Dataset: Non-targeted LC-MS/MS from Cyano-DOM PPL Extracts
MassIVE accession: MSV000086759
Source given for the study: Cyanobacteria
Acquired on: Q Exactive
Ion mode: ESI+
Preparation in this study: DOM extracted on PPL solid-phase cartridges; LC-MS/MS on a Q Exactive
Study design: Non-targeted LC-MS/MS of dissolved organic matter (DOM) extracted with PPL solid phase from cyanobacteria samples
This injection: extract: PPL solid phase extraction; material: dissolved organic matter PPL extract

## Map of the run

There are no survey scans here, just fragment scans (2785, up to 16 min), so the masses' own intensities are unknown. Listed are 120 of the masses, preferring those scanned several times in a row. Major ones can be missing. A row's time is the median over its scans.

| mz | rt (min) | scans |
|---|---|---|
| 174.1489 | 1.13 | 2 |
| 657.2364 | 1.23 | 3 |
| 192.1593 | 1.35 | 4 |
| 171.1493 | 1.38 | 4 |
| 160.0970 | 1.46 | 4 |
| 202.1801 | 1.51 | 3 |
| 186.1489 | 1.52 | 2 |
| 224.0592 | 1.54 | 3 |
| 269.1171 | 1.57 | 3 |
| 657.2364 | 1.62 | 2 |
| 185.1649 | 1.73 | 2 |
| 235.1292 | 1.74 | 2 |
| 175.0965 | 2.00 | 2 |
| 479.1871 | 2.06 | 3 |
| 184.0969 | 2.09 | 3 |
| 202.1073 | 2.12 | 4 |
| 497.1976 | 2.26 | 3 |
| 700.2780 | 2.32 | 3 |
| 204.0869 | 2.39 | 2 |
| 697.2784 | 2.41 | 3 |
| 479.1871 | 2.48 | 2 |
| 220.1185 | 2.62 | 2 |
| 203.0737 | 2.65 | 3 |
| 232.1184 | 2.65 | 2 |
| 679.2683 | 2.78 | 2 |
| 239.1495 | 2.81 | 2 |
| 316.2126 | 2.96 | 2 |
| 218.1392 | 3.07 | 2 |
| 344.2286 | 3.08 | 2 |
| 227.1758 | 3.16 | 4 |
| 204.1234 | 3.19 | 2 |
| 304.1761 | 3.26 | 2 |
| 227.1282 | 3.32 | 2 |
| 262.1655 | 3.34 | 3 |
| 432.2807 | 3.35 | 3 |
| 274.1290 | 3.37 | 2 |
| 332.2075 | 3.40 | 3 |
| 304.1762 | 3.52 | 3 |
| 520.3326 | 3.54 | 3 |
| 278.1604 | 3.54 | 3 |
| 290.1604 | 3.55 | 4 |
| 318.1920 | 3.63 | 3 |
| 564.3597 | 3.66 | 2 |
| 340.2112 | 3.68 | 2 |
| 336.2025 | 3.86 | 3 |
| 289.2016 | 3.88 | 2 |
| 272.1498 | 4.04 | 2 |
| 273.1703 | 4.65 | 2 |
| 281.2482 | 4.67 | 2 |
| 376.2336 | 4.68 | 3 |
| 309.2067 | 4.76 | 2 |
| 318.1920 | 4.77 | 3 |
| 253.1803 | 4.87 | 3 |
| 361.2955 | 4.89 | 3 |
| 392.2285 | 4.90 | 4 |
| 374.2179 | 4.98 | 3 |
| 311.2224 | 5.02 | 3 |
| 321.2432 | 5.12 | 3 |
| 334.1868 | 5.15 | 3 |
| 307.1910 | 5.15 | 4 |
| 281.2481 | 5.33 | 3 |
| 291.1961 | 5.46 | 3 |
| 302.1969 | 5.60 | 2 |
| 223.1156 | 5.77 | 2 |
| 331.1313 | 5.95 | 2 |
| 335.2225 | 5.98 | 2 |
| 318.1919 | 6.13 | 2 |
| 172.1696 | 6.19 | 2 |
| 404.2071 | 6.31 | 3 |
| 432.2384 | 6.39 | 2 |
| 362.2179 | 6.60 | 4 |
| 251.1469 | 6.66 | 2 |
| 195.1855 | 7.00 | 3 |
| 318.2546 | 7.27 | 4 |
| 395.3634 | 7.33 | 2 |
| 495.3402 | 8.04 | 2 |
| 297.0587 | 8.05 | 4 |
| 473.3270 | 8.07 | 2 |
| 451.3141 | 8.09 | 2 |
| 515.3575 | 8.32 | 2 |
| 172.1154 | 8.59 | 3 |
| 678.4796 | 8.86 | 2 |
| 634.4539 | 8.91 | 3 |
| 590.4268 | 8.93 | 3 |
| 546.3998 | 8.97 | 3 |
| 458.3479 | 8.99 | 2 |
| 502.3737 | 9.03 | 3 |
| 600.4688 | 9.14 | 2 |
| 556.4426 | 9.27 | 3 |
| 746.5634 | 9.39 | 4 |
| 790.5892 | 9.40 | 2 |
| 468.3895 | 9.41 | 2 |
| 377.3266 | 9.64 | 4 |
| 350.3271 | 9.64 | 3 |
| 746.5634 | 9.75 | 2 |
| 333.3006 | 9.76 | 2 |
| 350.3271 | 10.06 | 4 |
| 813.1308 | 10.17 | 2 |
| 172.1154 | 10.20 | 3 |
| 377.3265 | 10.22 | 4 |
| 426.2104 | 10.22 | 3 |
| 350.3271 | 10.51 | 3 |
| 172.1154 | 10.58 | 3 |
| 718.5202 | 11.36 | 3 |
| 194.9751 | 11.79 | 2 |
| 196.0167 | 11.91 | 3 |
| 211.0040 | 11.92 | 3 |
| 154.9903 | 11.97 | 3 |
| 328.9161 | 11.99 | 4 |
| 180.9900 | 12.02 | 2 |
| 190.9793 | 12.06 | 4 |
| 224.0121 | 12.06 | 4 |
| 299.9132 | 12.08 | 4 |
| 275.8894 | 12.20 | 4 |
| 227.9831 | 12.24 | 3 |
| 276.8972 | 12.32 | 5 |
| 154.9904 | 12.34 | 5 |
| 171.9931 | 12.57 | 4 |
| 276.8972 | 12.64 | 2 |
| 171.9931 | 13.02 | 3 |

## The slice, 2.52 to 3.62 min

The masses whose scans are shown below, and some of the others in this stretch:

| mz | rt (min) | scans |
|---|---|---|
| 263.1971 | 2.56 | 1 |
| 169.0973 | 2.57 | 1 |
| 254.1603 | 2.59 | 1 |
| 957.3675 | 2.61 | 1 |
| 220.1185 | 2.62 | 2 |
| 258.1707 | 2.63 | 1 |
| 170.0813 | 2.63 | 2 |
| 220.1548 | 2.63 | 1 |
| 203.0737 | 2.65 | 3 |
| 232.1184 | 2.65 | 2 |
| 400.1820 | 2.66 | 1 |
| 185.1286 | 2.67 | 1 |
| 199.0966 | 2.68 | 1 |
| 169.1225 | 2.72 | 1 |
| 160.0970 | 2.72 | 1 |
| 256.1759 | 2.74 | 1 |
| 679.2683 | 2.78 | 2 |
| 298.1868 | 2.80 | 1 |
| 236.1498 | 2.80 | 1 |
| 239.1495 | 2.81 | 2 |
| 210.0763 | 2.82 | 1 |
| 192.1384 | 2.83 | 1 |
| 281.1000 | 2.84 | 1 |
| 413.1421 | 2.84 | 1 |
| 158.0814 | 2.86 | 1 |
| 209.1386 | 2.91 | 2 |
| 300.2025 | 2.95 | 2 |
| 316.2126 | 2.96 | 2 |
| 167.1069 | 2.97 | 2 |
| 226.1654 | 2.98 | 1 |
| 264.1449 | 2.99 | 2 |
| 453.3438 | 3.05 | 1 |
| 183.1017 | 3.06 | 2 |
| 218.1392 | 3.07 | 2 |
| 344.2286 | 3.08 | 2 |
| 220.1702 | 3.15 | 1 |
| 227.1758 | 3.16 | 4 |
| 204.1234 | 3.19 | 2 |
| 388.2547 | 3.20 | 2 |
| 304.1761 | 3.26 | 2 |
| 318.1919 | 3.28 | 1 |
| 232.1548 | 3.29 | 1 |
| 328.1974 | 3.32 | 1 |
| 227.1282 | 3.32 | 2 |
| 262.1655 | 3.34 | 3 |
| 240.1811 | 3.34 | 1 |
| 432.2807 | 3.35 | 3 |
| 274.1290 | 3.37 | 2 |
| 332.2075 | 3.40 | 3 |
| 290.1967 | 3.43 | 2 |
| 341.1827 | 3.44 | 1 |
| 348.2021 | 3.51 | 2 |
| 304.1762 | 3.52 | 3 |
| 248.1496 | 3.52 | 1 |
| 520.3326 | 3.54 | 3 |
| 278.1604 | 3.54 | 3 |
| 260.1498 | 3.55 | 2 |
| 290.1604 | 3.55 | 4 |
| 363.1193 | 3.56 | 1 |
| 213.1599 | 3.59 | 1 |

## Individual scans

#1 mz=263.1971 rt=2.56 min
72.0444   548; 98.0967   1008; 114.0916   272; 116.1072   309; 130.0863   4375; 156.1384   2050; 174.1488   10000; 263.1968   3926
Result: Ion C12H27N2O4+, likely [M+H]+ of C12H26N2O4; structure open.
Fragment ions: 263.1968: C12H27N2O4+ precursor; 174.1488: C9H20NO2+ loss of C3H7NO2; 156.1384: C9H18NO+; 130.0863: C6H12NO2+; 98.0967: C6H12N+; 72.0444: C3H6NO+

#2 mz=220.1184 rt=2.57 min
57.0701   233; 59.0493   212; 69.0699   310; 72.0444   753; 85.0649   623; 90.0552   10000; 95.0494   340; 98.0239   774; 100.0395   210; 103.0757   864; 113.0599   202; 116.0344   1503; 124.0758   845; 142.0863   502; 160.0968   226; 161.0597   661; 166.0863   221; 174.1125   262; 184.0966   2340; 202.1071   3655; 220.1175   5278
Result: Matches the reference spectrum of pantothenic acid. Formula C9H17NO5, ion [M+H]+, structure CC(C)(CO)C(O)C(=O)NCCC(=O)O. Regioisomers cannot be ruled out by MS2. Belongs to Organic oxygen compounds / Organooxygen compounds.
Fragment ions: 220.1175: C9H18NO5+ precursor; 202.1071: C9H16NO4+ loss of H2O; 184.0966: C9H14NO3+ loss of 2 H2O; 174.1125: C8H16NO3+ loss of CH2O2; 166.0863: C9H12NO2+ loss of 3 H2O; 160.0968: C7H14NO3+ (piece *CNC(=O)C(O)C(C)(C)CO); 142.0863: C7H12NO2+ loss of C2H6O3; 124.0758: C7H10NO+; 116.0344: C4H6NO3+ (piece *C(=O)NCCC(=O)O); 113.0599: C6H9O2+; 103.0757: C5H11O2+ (piece *C(O)C(C)(C)CO); 100.0395: C4H6NO2+; 98.0239: C4H4NO2+; 95.0494: C6H7O+; 90.0552: C3H8NO2+; 85.0649: C5H9O+; 72.0444: C3H6NO+; 69.0699: C5H9+; 59.0493: C3H7O+; 57.0701: C4H9+

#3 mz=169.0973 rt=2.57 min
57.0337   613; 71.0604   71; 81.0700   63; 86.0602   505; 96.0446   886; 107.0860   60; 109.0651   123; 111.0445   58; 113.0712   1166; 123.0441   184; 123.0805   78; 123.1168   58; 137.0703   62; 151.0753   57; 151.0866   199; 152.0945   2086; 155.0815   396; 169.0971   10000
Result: Ion C8H13N2O2+, likely [M+H]+ of C8H12N2O2; structure open.
Fragment ions: 169.0971: C8H13N2O2+ precursor; 155.0815: C7H11N2O2+ loss of CH2; 152.0945: C8H12N2O+•; 151.0866: C8H11N2O+ loss of H2O; 123.0441: C7H7O2+ loss of CH6N2; 113.0712: C5H9N2O+ loss of C3H4O; 109.0651: C7H9O+ loss of CH4N2O; 96.0446: C5H6NO+ loss of C3H7NO; 86.0602: C4H8NO+ loss of C4H5NO; 57.0337: C3H5O+

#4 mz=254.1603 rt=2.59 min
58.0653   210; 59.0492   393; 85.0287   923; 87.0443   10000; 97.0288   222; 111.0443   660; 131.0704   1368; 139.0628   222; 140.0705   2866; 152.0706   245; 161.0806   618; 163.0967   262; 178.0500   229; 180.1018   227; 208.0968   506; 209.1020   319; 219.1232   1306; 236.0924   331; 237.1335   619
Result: Best ion formula, uncertain: C10H24NO6+.
Fragment ions: 237.1335: C10H21O6+ loss of NH3; 219.1232: C10H19O5+ loss of H2O + NH3; 161.0806: C7H13O4+; 140.0705: C7H10NO2+; 131.0704: C6H11O3+; 111.0443: C6H7O2+; 87.0443: C4H7O2+; 85.0287: C4H5O2+

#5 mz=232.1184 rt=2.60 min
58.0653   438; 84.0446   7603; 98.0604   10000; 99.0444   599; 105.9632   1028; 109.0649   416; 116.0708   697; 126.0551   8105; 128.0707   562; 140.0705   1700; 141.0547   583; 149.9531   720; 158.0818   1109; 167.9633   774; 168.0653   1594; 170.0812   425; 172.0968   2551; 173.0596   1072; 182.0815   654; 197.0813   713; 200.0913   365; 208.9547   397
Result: Ion C10H18NO5+, likely [M+H]+ of C10H17NO5; structure open.
Fragment ions: 197.0813: C10H13O4+ loss of H2O + NH3; 182.0815: C9H12NO3+; 172.0968: C8H14NO3+ loss of C2H4O2; 170.0812: C8H12NO3+ loss of C2H6O2; 168.0653: C8H10NO3+; 158.0818: C7H12NO3+ loss of C3H6O2; 141.0547: C7H9O3+ loss of C3H9NO2; 140.0705: C7H10NO2+ loss of C3H8O3; 128.0707: C6H10NO2+; 126.0551: C6H8NO2+; 116.0708: C5H10NO2+; 109.0649: C7H9O+; 99.0444: C5H7O2+; 98.0604: C5H8NO+; 84.0446: C4H6NO+; 58.0653: C3H8N+

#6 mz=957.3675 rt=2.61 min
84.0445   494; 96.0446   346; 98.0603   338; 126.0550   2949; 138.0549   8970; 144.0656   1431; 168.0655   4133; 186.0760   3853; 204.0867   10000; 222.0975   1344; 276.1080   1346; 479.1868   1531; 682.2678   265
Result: Composition C38H61N4O24+; not identified further. Class: Organooxygen compounds.
Fragment ions: 276.1080: C11H18NO7+; 222.0975: C8H16NO6+; 204.0867: C8H14NO5+; 186.0760: C8H12NO4+; 168.0655: C8H10NO3+; 144.0656: C6H10NO3+; 138.0549: C7H8NO2+; 126.0550: C6H8NO2+; 84.0445: C4H6NO+
Possible structures (probability): CC(=O)NC1C(OC2C(CO)OC(OC3C(CO)OC(OC4C5COC(O5)C(NC(C)=O)C4OC(C)C(=O)O)C(NC(C)=O)C3O)C(NC(C)=O)C2OC(C)C(=O)O)OC(CO)C(O)C1O as [M+H]+: 0.27; opyranose, CC(=O)NC1C(OC2C(CO)OC(OC3C(CO)OC(OC4C(CO)OC(O)C(NC(C)=O)C4OC(C)C(=O)O)C(NC(C)=O)C3O)C(NC(C)=O)C2OC(C)C(=O)O)OC(CO)C(O)C1O as [M+H-H2O]+: 0.11; CC(=O)NC1C(O)OC(CO)C(OC2OC(CO)C(OC3OC(CO)C(OC4OC(CO)C(O)C(OC(C)C(=O)O)C4NC(C)=O)C(O)C3NC(C)=O)C(OC(C)C(=O)O)C2NC(C)=O)C1O as [M+H-H2O]+: 0.08; other: 0.54

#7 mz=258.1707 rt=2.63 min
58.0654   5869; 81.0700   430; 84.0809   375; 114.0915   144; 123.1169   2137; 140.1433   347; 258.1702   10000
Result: Composition C13H24NO4+; not identified further.
Fragment ions: 258.1702: C13H24NO4+ precursor; 140.1433: C9H18N+; 123.1169: C9H15+; 84.0809: C5H10N+; 81.0700: C6H9+; 58.0654: C3H8N+

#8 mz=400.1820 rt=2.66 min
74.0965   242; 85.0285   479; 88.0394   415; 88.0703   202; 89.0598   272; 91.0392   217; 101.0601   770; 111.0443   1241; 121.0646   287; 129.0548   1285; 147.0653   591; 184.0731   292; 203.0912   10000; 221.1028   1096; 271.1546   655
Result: Ion C15H30NO11+, likely [M+NH4]+ of C15H26O11; structure open.
Fragment ions: 271.1546: C14H23O5+; 221.1028: C9H17O6+; 203.0912: C9H15O5+; 147.0653: C6H11O4+; 129.0548: C6H9O3+; 111.0443: C6H7O2+; 101.0601: C5H9O2+; 85.0285: C4H5O2+

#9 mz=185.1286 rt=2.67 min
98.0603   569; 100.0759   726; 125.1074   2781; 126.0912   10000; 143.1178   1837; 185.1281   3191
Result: Composition C9H17N2O2+; not identified further. Class: Pyrrolidines.
Fragment ions: 185.1281: C9H17N2O2+ precursor; 143.1178: C7H15N2O+ loss of C2H2O; 126.0912: C7H12NO+ loss of C2H5NO; 125.1074: C7H13N2+ loss of C2H4O2; 100.0759: C5H10NO+ loss of C4H7NO; 98.0603: C5H8NO+ loss of C4H9NO

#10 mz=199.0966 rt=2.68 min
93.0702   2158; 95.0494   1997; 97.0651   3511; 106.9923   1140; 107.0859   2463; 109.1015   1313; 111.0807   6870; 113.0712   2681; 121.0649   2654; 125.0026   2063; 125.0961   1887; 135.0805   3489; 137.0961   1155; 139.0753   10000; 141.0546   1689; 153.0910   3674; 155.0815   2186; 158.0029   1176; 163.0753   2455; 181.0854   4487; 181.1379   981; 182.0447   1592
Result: Composition C10H15O4+; not identified further.
Fragment ions: 181.0854: C10H13O3+ loss of H2O; 163.0753: C10H11O2+ loss of 2 H2O; 153.0910: C9H13O2+ loss of CH2O2; 141.0546: C7H9O3+ loss of C3H6O; 139.0753: C8H11O2+ loss of C2H4O2; 137.0961: C9H13O+ loss of CH2O3; 135.0805: C9H11O+ loss of CH2O2 + H2O; 125.0961: C8H13O+ loss of C2H2O3; 121.0649: C8H9O+ loss of C2H6O3; 111.0807: C7H11O+ loss of C3H4O3; 109.1015: C8H13+ loss of C2H2O4; 107.0859: C8H11+ loss of C2H4O4; 97.0651: C6H9O+; 95.0494: C6H7O+; 93.0702: C7H9+

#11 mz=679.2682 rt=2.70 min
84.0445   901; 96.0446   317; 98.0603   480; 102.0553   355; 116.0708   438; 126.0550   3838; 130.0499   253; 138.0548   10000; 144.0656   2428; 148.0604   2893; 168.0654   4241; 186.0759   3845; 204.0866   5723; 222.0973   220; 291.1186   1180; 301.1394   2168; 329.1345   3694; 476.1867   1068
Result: Putatively (NAG)(anNAM)-Ae (C27H42N4O16, [M+H]+): CC(=O)NC1C(OC2C3COC(O3)C(NC(C)=O)C2OC(C)C(=O)NC(C)C(=O)NC(CCC(=O)O)C(=O)O)OC(CO)C(O)C1O. Compound class: Organic acids and derivatives / Carboxylic acids and derivatives.
Fragment ions: 301.1394: C13H21N2O6+; 204.0866: C8H14NO5+ HexNAc oxonium; 186.0759: C8H12NO4+; 168.0654: C8H10NO3+; 148.0604: C5H10NO4+ (piece *NC(CCC(=O)O)C(=O)O); 144.0656: C6H10NO3+; 138.0548: C7H8NO2+; 130.0499: C5H8NO3+; 126.0550: C6H8NO2+; 116.0708: C5H10NO2+; 102.0553: C4H8NO2+; 98.0603: C5H8NO+; 96.0446: C5H6NO+; 84.0445: C4H6NO+

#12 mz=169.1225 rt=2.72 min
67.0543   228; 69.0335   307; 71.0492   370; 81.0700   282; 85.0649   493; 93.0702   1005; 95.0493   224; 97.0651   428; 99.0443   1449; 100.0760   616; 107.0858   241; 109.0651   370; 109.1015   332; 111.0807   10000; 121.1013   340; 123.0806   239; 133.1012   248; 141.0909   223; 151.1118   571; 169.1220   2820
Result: Composition C10H17O2+; not identified further.
Fragment ions: 169.1220: C10H17O2+ precursor; 151.1118: C10H15O+ loss of H2O; 111.0807: C7H11O+ loss of C3H6O; 99.0443: C5H7O2+ loss of C5H10; 97.0651: C6H9O+ loss of C4H8O; 93.0702: C7H9+ loss of C3H8O2; 85.0649: C5H9O+ loss of C5H8O

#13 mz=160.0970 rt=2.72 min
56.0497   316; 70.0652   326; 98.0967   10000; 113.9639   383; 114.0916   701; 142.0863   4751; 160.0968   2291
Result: Ion C7H14NO3+, likely [M+H]+ of C7H13NO3; structure open.
Fragment ions: 160.0968: C7H14NO3+ precursor; 142.0863: C7H12NO2+ loss of H2O; 114.0916: C6H12NO+ loss of CH2O2; 98.0967: C6H12N+ loss of CH2O3
Possible structures for C7H13NO3 [M+H]+ (probability): 7-amino-3-oxoheptanoic acid, NCCCCC(=O)CC(=O)O: 0.10; other: 0.90

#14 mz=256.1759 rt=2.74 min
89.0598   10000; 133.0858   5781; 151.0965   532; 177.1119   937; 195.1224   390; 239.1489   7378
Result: [M+NH4]+ of C10H22O6: pentaethylene glycol, OCCOCCOCCOCCOCCO. Class: Organooxygen compounds.
Fragment ions: 239.1489: C10H23O6+ loss of NH3; 177.1119: C8H17O4+ (piece *CCOCCOCCOCCO); 151.0965: C6H15O4+ (piece *OCCOCCOCCO); 133.0858: C6H13O3+ (piece *CCOCCOCCO); 89.0598: C4H9O2+ (piece *CCOCCO)
Possible structures for C10H22O6 [M+NH4]+ (probability): pentaethylene glycol, OCCOCCOCCOCCOCCO: 0.91; other: 0.09

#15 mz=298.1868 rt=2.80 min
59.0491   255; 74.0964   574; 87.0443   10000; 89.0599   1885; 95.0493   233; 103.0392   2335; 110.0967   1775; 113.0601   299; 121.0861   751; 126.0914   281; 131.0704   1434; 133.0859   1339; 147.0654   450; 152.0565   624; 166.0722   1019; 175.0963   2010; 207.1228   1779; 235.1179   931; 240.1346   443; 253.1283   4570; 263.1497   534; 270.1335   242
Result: Ion C12H28NO7+, likely [M+NH4]+ of C12H24O7; structure open.
Fragment ions: 263.1497: C12H23O6+ loss of H2O + NH3; 253.1283: C10H21O7+ loss of C2H7N; 235.1179: C10H19O6+; 207.1228: C9H19O5+ loss of C3H9NO2; 147.0654: C6H11O4+; 133.0859: C6H13O3+; 131.0704: C6H11O3+; 121.0861: C5H13O3+; 103.0392: C4H7O3+; 89.0599: C4H9O2+; 87.0443: C4H7O2+
Possible structures for C12H24O7 [M+NH4]+ (probability): CCOC(=O)COCCOCCOCCOCCO: 0.48; other: 0.52

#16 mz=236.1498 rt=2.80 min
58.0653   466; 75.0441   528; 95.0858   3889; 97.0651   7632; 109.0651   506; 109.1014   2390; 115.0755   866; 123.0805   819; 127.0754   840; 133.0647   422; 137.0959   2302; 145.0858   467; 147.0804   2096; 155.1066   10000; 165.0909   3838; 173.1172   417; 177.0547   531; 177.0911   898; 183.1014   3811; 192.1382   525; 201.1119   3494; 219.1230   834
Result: Ion C10H22NO5+, likely [M+NH4]+ of C10H18O5; structure open.
Fragment ions: 219.1230: C10H19O5+ loss of NH3; 201.1119: C10H17O4+ loss of H2O + NH3; 183.1014: C10H15O3+ loss of 2 H2O + NH3; 173.1172: C9H17O3+ loss of CH5NO2; 165.0909: C10H13O2+; 155.1066: C9H15O2+; 147.0804: C10H11O+; 145.0858: C7H13O3+ loss of C3H9NO2; 137.0959: C9H13O+; 133.0647: C9H9O+; 127.0754: C7H11O2+; 123.0805: C8H11O+; 115.0755: C6H11O2+; 109.1014: C8H13+; 109.0651: C7H9O+; 97.0651: C6H9O+; 95.0858: C7H11+; 75.0441: C3H7O2+

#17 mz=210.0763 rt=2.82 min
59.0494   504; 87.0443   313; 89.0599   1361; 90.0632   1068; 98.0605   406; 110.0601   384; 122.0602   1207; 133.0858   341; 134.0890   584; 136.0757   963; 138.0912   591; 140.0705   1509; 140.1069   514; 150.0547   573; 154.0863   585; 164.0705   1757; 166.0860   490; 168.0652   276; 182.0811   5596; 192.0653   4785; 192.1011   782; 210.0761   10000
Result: Composition C10H12NO4+; not identified further.
Fragment ions: 210.0761: C10H12NO4+ precursor; 192.0653: C10H10NO3+ loss of H2O; 182.0811: C9H12NO3+ loss of CO; 168.0652: C8H10NO3+ loss of C2H2O; 166.0860: C9H12NO2+ loss of CO2; 164.0705: C9H10NO2+ loss of CH2O2; 154.0863: C8H12NO2+ loss of C2O2; 150.0547: C8H8NO2+ loss of C2H4O2; 140.0705: C7H10NO2+ loss of C3H2O2; 138.0912: C8H12NO+ loss of C2O3; 136.0757: C8H10NO+ loss of C2H2O3; 122.0602: C7H8NO+ loss of C3H4O3; 110.0601: C6H8NO+; 98.0605: C5H8NO+; 89.0599: C4H9O2+; 87.0443: C4H7O2+; 59.0494: C3H7O+

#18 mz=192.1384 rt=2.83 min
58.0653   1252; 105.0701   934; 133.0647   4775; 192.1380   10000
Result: Composition C12H18NO+; not identified further.
Fragment ions: 192.1380: C12H18NO+ precursor; 133.0647: C9H9O+ loss of C3H9N; 105.0701: C8H9+ loss of C4H9NO; 58.0653: C3H8N+

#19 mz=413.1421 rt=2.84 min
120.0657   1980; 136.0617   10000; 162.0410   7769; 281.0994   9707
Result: Level 2: N6-Threonylcarbamoyladenosine | C15H20N6O8 | [M+H]+ | n1cnc2c(ncn2C2OC(CO)C(O)C2O)c1NC(=O)NC(C(=O)O)C(C)O. Class: Nucleosides, nucleotides, and analogues / Purine nucleosides.
Fragment ions: 281.0994: C10H13N6O4+ (piece *n1cnc2c(NC(=O)NC(C(=O)O)C(C)O)ncnc21); 162.0410: C6H4N5O+; 136.0617: C5H6N5+ protonated adenine; 120.0657: C4H10NO3+ (piece *NC(C(=O)O)C(C)O)

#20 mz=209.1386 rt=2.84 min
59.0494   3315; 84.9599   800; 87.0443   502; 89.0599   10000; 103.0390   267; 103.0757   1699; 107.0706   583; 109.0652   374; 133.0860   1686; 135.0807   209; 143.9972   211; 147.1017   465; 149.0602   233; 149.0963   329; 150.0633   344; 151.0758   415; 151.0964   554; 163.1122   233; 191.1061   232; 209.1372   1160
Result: Ion C9H21O5+, likely [M+H]+ of C9H20O5; structure open. Class: Organooxygen compounds.
Fragment ions: 209.1372: C9H21O5+ precursor; 151.0964: C6H15O4+ loss of C3H6O; 147.1017: C7H15O3+ loss of C2H6O2; 133.0860: C6H13O3+ loss of C3H8O2; 107.0706: C4H11O3+; 103.0757: C5H11O2+; 89.0599: C4H9O2+; 87.0443: C4H7O2+; 59.0494: C3H7O+
Possible structures for C9H20O5 [M+H]+ (probability): 2-[2-[2-(2-hydroxyethoxy)ethoxy]ethoxy]propan-1-ol, CC(CO)OCCOCCOCCO (in silico): 0.16; COCCOCCOCCOCCO: 0.06; other: 0.78

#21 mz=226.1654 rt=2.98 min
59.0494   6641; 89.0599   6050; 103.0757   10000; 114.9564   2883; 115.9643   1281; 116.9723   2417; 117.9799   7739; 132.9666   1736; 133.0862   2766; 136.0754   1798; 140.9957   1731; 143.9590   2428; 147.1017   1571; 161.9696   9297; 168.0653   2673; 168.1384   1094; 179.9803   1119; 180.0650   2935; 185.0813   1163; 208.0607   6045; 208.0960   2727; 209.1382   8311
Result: Elutes with scan 20, and together they fit one molecule, C9H20O5, as [M+H]+ there and [M+NH4]+ here. Tentatively COCCOCCOCCOCCO (C9H20O5, [M+NH4]+). Much of the strong signal is not assigned to this ion.

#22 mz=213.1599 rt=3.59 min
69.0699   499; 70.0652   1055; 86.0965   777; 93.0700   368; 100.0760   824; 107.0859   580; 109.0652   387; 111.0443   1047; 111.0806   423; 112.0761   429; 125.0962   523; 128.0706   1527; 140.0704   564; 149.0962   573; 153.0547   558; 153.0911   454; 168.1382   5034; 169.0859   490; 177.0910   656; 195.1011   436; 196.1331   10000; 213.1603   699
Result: Composition C11H21N2O2+; not identified further.
Fragment ions: 213.1603: C11H21N2O2+ precursor; 196.1331: C11H18NO2+ loss of NH3; 168.1382: C10H18NO+ loss of CH3NO; 153.0911: C9H13O2+ loss of C2H8N2; 149.0962: C10H13O+; 140.0704: C7H10NO2+ loss of C4H11N; 128.0706: C6H10NO2+ loss of C5H11N; 125.0962: C8H13O+ loss of C3H8N2O; 112.0761: C6H10NO+; 111.0806: C7H11O+; 111.0443: C6H7O2+; 107.0859: C8H11+; 100.0760: C5H10NO+; 86.0965: C5H12N+; 70.0652: C4H8N+; 69.0699: C5H9+

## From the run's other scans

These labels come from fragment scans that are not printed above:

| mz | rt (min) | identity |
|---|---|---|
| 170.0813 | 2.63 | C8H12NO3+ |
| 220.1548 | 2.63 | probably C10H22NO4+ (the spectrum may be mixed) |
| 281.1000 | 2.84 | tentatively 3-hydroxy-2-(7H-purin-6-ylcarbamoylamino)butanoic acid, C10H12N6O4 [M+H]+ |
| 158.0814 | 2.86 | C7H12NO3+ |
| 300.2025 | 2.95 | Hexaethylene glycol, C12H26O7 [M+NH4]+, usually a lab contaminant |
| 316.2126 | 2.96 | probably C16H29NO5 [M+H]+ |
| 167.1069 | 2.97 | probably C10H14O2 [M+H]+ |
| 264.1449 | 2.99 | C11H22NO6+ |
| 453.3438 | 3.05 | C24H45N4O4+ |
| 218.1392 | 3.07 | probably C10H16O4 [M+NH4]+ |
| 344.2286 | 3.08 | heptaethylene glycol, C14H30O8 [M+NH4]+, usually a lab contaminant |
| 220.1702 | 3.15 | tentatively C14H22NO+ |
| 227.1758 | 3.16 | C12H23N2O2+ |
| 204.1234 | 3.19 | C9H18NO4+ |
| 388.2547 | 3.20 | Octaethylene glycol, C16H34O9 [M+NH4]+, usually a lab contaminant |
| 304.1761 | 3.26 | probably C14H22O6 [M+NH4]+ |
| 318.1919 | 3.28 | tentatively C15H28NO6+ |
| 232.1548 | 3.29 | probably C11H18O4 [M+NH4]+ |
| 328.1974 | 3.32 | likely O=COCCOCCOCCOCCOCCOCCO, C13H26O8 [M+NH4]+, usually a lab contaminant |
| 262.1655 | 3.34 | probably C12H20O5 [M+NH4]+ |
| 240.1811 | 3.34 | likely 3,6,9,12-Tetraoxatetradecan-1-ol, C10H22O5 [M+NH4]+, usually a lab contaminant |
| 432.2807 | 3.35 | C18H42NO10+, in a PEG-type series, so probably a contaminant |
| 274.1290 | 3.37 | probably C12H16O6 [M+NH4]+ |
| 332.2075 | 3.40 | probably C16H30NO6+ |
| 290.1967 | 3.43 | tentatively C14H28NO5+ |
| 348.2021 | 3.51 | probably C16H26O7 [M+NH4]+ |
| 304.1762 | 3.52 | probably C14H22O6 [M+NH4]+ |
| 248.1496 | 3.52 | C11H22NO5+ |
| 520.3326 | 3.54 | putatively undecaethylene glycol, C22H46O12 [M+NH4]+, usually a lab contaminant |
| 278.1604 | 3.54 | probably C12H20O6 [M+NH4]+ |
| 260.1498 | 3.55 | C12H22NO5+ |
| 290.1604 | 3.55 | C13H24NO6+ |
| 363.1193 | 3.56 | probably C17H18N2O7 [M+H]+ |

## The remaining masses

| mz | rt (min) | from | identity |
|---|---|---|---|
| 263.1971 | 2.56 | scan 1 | probably C12H26N2O4 [M+H]+ |
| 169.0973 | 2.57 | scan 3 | probably C8H12N2O2 [M+H]+ |
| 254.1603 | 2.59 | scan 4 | tentatively C10H24NO6+ |
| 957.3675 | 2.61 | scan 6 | C38H61N4O24+ |
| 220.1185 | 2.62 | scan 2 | putatively pantothenic acid, C9H17NO5 [M+H]+ |
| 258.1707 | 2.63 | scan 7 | C13H24NO4+ |
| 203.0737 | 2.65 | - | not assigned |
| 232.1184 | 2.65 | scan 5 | probably C10H17NO5 [M+H]+ |
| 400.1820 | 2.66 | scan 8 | probably C15H26O11 [M+NH4]+ |
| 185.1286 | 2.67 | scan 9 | C9H17N2O2+ |
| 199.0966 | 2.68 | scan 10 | C10H15O4+ |
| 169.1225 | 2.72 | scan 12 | C10H17O2+ |
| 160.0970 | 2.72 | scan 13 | probably C7H13NO3 [M+H]+ |
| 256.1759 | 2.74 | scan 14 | pentaethylene glycol, C10H22O6 [M+NH4]+, usually a lab contaminant |
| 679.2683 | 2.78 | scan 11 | putatively (NAG)(anNAM)-Ae, C27H42N4O16 [M+H]+ |
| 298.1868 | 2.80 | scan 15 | probably C12H24O7 [M+NH4]+ |
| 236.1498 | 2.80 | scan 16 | probably C10H18O5 [M+NH4]+ |
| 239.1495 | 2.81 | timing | probably [M+H]+ of the molecule that gives 256.1759 (pentaethylene glycol), usually a lab contaminant |
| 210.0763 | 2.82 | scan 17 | C10H12NO4+ |
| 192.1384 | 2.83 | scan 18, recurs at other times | C12H18NO+ (perhaps background, or a peak's tail) |
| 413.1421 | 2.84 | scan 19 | putatively N6-Threonylcarbamoyladenosine, C15H20N6O8 [M+H]+ |
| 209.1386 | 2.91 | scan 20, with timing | probably [M+H]+ of the molecule that gives 226.1654 (tentatively COCCOCCOCCOCCO), usually a lab contaminant |
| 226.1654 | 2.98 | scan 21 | tentatively COCCOCCOCCOCCO, C9H20O5 [M+NH4]+ (the spectrum may be mixed), usually a lab contaminant |
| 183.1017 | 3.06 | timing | probably [M+H-H2O]+ of the molecule that gives 218.1392 (C10H16O4) |
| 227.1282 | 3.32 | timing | probably [M+H-H2O]+ of the molecule that gives 262.1655 (C12H20O5) |
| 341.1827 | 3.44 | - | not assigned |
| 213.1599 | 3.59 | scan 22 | C11H21N2O2+ |

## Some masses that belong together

- At 2.74 min, 2 masses probably come from one molecule, pentaethylene glycol (C10H22O6), usually a lab contaminant: 256.1759 [M+NH4]+ and 239.1495 [M+H]+.
- At 2.98 min, 2 masses probably come from one molecule, tentatively COCCOCCOCCOCCO (C9H20O5), usually a lab contaminant: 226.1654 [M+NH4]+ and 209.1386 [M+H]+.
- At 3.07 min, 2 masses probably come from one molecule, C10H16O4: 218.1392 [M+NH4]+ and 183.1017 [M+H-H2O]+.
- At 3.34 min, 2 masses probably come from one molecule, C12H20O5: 262.1655 [M+NH4]+ and 227.1282 [M+H-H2O]+.